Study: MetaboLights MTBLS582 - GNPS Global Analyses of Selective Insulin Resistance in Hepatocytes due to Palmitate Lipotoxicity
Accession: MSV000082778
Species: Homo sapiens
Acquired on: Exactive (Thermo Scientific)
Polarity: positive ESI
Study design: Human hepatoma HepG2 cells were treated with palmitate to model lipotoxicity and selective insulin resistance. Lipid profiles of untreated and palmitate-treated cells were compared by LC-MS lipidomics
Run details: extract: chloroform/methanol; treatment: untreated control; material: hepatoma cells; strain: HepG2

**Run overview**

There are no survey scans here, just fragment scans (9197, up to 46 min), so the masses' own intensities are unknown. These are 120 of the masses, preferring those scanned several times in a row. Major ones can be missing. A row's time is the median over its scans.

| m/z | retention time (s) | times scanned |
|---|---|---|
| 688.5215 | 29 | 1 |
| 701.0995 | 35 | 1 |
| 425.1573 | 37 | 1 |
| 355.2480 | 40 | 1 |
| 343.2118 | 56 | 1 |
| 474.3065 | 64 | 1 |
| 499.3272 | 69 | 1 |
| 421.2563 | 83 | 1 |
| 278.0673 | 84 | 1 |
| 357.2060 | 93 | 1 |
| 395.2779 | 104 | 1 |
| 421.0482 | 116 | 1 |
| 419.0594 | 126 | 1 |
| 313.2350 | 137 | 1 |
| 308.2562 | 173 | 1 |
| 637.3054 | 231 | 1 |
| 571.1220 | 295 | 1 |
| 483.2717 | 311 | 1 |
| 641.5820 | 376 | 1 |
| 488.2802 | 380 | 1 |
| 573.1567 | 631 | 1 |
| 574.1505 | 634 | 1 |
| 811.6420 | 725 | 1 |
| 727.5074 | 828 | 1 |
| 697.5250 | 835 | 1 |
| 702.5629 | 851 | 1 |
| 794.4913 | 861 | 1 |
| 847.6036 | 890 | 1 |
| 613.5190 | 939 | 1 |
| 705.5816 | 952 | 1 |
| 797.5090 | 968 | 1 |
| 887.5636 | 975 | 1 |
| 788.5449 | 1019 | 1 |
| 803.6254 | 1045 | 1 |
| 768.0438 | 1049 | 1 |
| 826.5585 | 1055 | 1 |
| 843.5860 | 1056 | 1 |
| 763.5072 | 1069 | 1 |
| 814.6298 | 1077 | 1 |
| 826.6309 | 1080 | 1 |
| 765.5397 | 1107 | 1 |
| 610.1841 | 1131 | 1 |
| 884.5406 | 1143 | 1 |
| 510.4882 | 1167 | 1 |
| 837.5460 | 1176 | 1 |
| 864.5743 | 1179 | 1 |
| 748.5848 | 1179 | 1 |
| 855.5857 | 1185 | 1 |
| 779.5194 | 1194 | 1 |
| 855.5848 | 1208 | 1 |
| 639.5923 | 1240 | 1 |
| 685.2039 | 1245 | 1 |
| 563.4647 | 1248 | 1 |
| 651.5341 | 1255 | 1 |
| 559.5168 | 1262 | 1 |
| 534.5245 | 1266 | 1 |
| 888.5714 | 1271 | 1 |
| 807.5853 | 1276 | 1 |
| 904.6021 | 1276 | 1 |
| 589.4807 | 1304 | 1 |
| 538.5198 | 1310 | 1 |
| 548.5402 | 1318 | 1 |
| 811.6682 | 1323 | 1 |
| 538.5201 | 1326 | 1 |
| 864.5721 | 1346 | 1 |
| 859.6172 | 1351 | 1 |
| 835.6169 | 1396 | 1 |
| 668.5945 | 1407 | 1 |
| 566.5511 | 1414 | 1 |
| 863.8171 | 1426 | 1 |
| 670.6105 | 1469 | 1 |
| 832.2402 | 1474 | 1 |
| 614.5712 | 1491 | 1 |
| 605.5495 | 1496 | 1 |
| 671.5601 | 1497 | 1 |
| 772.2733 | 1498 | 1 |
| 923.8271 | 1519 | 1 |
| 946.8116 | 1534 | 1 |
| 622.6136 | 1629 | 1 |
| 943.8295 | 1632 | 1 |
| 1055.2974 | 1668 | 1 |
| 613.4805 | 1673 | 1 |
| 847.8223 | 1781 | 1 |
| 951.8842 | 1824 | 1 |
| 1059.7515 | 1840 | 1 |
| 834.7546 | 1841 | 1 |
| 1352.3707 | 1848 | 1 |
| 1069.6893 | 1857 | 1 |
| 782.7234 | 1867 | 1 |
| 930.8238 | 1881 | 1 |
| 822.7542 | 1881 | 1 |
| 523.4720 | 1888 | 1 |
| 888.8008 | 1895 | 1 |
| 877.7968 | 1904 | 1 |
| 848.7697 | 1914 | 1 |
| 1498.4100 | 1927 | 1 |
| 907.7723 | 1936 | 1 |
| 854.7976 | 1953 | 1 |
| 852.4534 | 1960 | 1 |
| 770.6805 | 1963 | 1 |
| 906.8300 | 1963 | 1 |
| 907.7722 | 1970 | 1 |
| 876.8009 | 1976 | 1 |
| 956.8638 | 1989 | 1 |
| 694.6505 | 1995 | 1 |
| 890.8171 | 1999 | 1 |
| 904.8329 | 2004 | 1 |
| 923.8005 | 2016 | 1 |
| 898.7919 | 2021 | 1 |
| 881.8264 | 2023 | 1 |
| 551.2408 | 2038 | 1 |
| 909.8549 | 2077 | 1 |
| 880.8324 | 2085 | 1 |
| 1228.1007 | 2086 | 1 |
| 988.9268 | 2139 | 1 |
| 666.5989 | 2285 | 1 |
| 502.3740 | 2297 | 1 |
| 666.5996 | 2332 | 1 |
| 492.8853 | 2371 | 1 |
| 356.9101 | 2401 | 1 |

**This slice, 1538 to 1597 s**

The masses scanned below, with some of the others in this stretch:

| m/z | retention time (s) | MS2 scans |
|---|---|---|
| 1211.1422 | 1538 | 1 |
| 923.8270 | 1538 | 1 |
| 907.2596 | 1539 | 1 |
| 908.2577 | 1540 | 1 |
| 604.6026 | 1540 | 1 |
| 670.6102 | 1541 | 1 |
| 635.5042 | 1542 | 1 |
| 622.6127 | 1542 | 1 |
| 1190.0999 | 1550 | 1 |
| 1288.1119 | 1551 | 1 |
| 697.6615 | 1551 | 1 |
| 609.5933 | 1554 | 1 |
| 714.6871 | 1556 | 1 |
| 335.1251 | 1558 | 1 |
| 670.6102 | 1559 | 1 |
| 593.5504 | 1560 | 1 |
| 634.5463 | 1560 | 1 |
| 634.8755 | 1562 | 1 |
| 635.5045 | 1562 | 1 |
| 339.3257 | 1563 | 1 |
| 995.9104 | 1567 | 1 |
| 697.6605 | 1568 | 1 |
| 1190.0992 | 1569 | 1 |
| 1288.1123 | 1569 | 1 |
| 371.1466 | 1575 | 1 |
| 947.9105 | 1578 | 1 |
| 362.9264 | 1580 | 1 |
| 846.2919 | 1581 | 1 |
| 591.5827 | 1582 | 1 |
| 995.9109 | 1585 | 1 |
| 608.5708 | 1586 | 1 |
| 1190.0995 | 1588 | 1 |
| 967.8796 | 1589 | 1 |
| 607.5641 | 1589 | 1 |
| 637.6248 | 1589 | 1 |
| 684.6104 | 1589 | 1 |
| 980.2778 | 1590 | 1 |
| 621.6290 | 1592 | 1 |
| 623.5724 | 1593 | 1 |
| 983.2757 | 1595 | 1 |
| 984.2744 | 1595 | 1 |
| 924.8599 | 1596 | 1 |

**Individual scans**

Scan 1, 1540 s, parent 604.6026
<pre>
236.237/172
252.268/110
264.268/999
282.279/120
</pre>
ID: Lipid: Cer 18:1;O2/22:0 (C40H79NO3, [M+H-H2O]+). Double-bond positions are not determined.
Fragment ions: 236.237: C16H30N+

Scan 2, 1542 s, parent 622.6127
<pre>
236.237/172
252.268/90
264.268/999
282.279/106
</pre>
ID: Cer 18:1;O2/22:0, C40H79NO3, [M+H]+; ceramide by its class-specific fragments.
Fragment ions: 236.237: C16H30N+

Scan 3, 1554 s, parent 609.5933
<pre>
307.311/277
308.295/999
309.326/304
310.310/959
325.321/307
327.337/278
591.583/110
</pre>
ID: Composition C38H77N2O3+; not identified further.

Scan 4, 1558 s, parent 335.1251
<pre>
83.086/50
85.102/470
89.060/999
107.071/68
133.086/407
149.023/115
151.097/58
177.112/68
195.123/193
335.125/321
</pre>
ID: [M+Na]+ of C19H20O4; a weak lead is c1cc(OCC2CO2)ccc1Cc1ccc(OCC2CO2)cc1 or something close to it. This ion alone may not settle the call. Estimated probability 0.52.
Fragment ions: 335.125: precursor; 149.023: C8H5O3+; 107.071: C4H11O3+; 85.102: C6H13+; 83.086: C6H11+

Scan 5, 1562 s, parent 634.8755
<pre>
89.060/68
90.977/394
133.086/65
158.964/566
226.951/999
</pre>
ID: Likely salt cluster ion. Estimated probability 0.80.

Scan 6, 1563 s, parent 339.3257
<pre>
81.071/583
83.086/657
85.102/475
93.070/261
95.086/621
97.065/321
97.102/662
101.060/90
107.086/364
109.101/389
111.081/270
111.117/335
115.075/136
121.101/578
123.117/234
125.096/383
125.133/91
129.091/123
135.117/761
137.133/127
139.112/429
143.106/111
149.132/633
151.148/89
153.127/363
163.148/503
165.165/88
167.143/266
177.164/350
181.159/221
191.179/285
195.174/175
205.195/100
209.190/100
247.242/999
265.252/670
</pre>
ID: Composition C22H43O2+; not identified further. Estimated probability 1.00. Likely class: Fatty Acyls.
Fragment ions: 209.190: C14H25O+; 195.174: C13H23O+; 181.159: C12H21O+; 177.164: C13H21+; 167.143: C11H19O+; 165.165: C12H21+; 163.148: C12H19+; 153.127: C10H17O+; 151.148: C11H19+; 149.132: C11H17+; 143.106: C8H15O2+; 139.112: C9H15O+; 137.133: C10H17+; 135.117: C10H15+; 129.091: C7H13O2+; 125.133: C9H17+; 125.096: C8H13O+; 123.117: C9H15+; 121.101: C9H13+; 115.075: C6H11O2+; 111.117: C8H15+; 111.081: C7H11O+; 109.101: C8H13+; 107.086: C8H11+; 101.060: C5H9O2+; 97.102: C7H13+; 97.065: C6H9O+; 95.086: C7H11+; 93.070: C7H9+; 85.102: C6H13+; 83.086: C6H11+; 81.071: C6H9+

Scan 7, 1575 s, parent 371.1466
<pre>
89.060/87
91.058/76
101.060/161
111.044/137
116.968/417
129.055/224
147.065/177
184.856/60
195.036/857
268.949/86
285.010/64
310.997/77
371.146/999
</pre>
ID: Likely metal adduct ion. Estimated probability 0.57.

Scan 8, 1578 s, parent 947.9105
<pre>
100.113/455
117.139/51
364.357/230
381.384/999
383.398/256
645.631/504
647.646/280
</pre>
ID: Low-mass fragments fit 117.139 C6H17N2+, 100.113 C6H14N+. Formula: undetermined. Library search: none.

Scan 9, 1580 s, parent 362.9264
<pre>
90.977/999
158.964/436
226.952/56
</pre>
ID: Likely salt cluster ion. Estimated probability 0.94.

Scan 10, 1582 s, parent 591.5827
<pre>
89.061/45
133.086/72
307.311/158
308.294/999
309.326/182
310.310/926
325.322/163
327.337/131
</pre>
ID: Ion C38H75N2O2+, likely [M+H]+ of C38H74N2O2; structure open.

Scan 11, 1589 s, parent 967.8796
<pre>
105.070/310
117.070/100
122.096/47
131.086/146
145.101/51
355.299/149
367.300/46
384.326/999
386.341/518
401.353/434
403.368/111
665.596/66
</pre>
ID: Low-mass fragments fit 145.101 C11H13+, 131.086 C10H11+, 117.070 C9H9+, 105.070 C8H9+. Formula: undetermined. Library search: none.

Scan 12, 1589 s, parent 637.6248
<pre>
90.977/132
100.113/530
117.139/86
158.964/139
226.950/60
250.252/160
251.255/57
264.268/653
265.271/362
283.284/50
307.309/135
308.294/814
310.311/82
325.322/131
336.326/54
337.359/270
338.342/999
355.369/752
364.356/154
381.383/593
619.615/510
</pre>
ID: Ion C40H81N2O3+, likely [M+H]+ of C40H80N2O3; structure open. Estimated probability 0.95. Likely class: Fatty Acyls.
Fragment ions: 619.615: C40H79N2O2+; 355.369: C22H47N2O+; 338.342: C22H44NO+; 337.359: C22H45N2+; 336.326: C22H42NO+; 325.322: C20H41N2O+; 310.311: C20H40NO+; 117.139: C6H17N2+; 100.113: C6H14N+
Candidates for C40H80N2O3 [M+H]+, with the chance of each: CCCCCCCCCCCCCCCCCCCC(=O)NCCNC(=O)CCCCCCCCCCC(O)CCCCCC (in silico) 0.13; 12-hydroxy-N-[4-(octadecanoylamino)butyl]octadecanamide, CCCCCCCCCCCCCCCCCC(=O)NCCCCNC(=O)CCCCCCCCCCC(O)CCCCCC 0.04; something else 0.83

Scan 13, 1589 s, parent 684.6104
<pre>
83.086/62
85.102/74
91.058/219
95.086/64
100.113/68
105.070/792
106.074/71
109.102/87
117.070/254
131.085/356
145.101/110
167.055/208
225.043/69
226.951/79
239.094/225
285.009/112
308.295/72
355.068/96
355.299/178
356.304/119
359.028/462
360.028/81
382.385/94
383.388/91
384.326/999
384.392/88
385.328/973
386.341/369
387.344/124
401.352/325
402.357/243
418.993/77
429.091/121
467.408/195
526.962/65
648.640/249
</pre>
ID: Low-mass fragments fit 117.070 C9H9+, 109.102 C8H13+, 105.070 C8H9+, 100.113 C6H14N+, 95.086 C7H11+, 85.102 C6H13+, 83.086 C6H11+. Formula: undetermined. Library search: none.

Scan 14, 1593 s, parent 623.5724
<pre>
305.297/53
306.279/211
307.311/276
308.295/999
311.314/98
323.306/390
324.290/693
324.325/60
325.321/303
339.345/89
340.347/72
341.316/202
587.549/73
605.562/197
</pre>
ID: Ion C38H75N2O4+, likely [M+H]+ of C38H74N2O4; structure open.

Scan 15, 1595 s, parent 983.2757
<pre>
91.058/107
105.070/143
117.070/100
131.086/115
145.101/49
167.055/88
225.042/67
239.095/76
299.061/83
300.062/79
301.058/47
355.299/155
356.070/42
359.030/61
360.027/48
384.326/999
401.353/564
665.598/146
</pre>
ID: Low-mass fragments fit 131.086 C10H11+, 117.070 C9H9+, 105.070 C8H9+. Formula: undetermined. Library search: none.

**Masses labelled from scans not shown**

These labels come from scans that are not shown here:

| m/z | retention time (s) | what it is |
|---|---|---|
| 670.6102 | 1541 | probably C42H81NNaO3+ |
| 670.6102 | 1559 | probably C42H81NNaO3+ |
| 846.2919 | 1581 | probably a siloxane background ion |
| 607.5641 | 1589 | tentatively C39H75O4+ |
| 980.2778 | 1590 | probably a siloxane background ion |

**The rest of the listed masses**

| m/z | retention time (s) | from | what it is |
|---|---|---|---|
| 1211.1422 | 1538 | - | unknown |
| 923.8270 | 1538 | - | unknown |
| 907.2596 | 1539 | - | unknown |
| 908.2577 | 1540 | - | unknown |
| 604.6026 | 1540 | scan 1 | Cer 18:1;O2/22:0, C40H79NO3 [M+H-H2O]+ |
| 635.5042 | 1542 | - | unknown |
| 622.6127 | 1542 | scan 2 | Cer 18:1;O2/22:0, C40H79NO3 [M+H]+ |
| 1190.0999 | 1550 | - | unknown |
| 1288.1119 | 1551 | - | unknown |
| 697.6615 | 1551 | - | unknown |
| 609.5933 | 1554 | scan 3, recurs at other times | probably C38H77N2O3+ (perhaps background, or a peak's tail) |
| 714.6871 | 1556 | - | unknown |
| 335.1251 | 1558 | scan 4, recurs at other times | tentatively c1cc(OCC2CO2)ccc1Cc1ccc(OCC2CO2)cc1 or an isomer, C19H20O4 [M+Na]+, usually a lab contaminant (perhaps background, or a peak's tail) |
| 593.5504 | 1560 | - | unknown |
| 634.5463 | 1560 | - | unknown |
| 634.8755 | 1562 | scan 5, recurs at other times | probably a salt cluster ion (perhaps background, or a peak's tail) |
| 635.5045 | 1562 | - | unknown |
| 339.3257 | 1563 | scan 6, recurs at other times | C22H43O2+ (perhaps background, or a peak's tail) |
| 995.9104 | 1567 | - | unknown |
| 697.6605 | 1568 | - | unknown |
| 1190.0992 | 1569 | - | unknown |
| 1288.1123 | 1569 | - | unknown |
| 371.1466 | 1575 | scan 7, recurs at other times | probably a metal adduct ion (perhaps background, or a peak's tail) |
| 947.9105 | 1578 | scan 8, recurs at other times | unknown (perhaps background, or a peak's tail) |
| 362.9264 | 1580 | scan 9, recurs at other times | probably a salt cluster ion (perhaps background, or a peak's tail) |
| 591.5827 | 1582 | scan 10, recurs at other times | probably C38H74N2O2 [M+H]+ (perhaps background, or a peak's tail) |
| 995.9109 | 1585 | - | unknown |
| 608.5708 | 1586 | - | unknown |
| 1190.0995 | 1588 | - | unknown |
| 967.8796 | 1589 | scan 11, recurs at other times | unknown (perhaps background, or a peak's tail) |
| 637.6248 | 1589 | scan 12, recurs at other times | probably C40H80N2O3 [M+H]+ (perhaps background, or a peak's tail) |
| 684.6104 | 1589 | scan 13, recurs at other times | unknown (perhaps background, or a peak's tail) |
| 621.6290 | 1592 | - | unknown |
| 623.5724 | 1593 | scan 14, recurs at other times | probably C38H74N2O4 [M+H]+ (perhaps background, or a peak's tail) |
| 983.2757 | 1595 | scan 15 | unknown |
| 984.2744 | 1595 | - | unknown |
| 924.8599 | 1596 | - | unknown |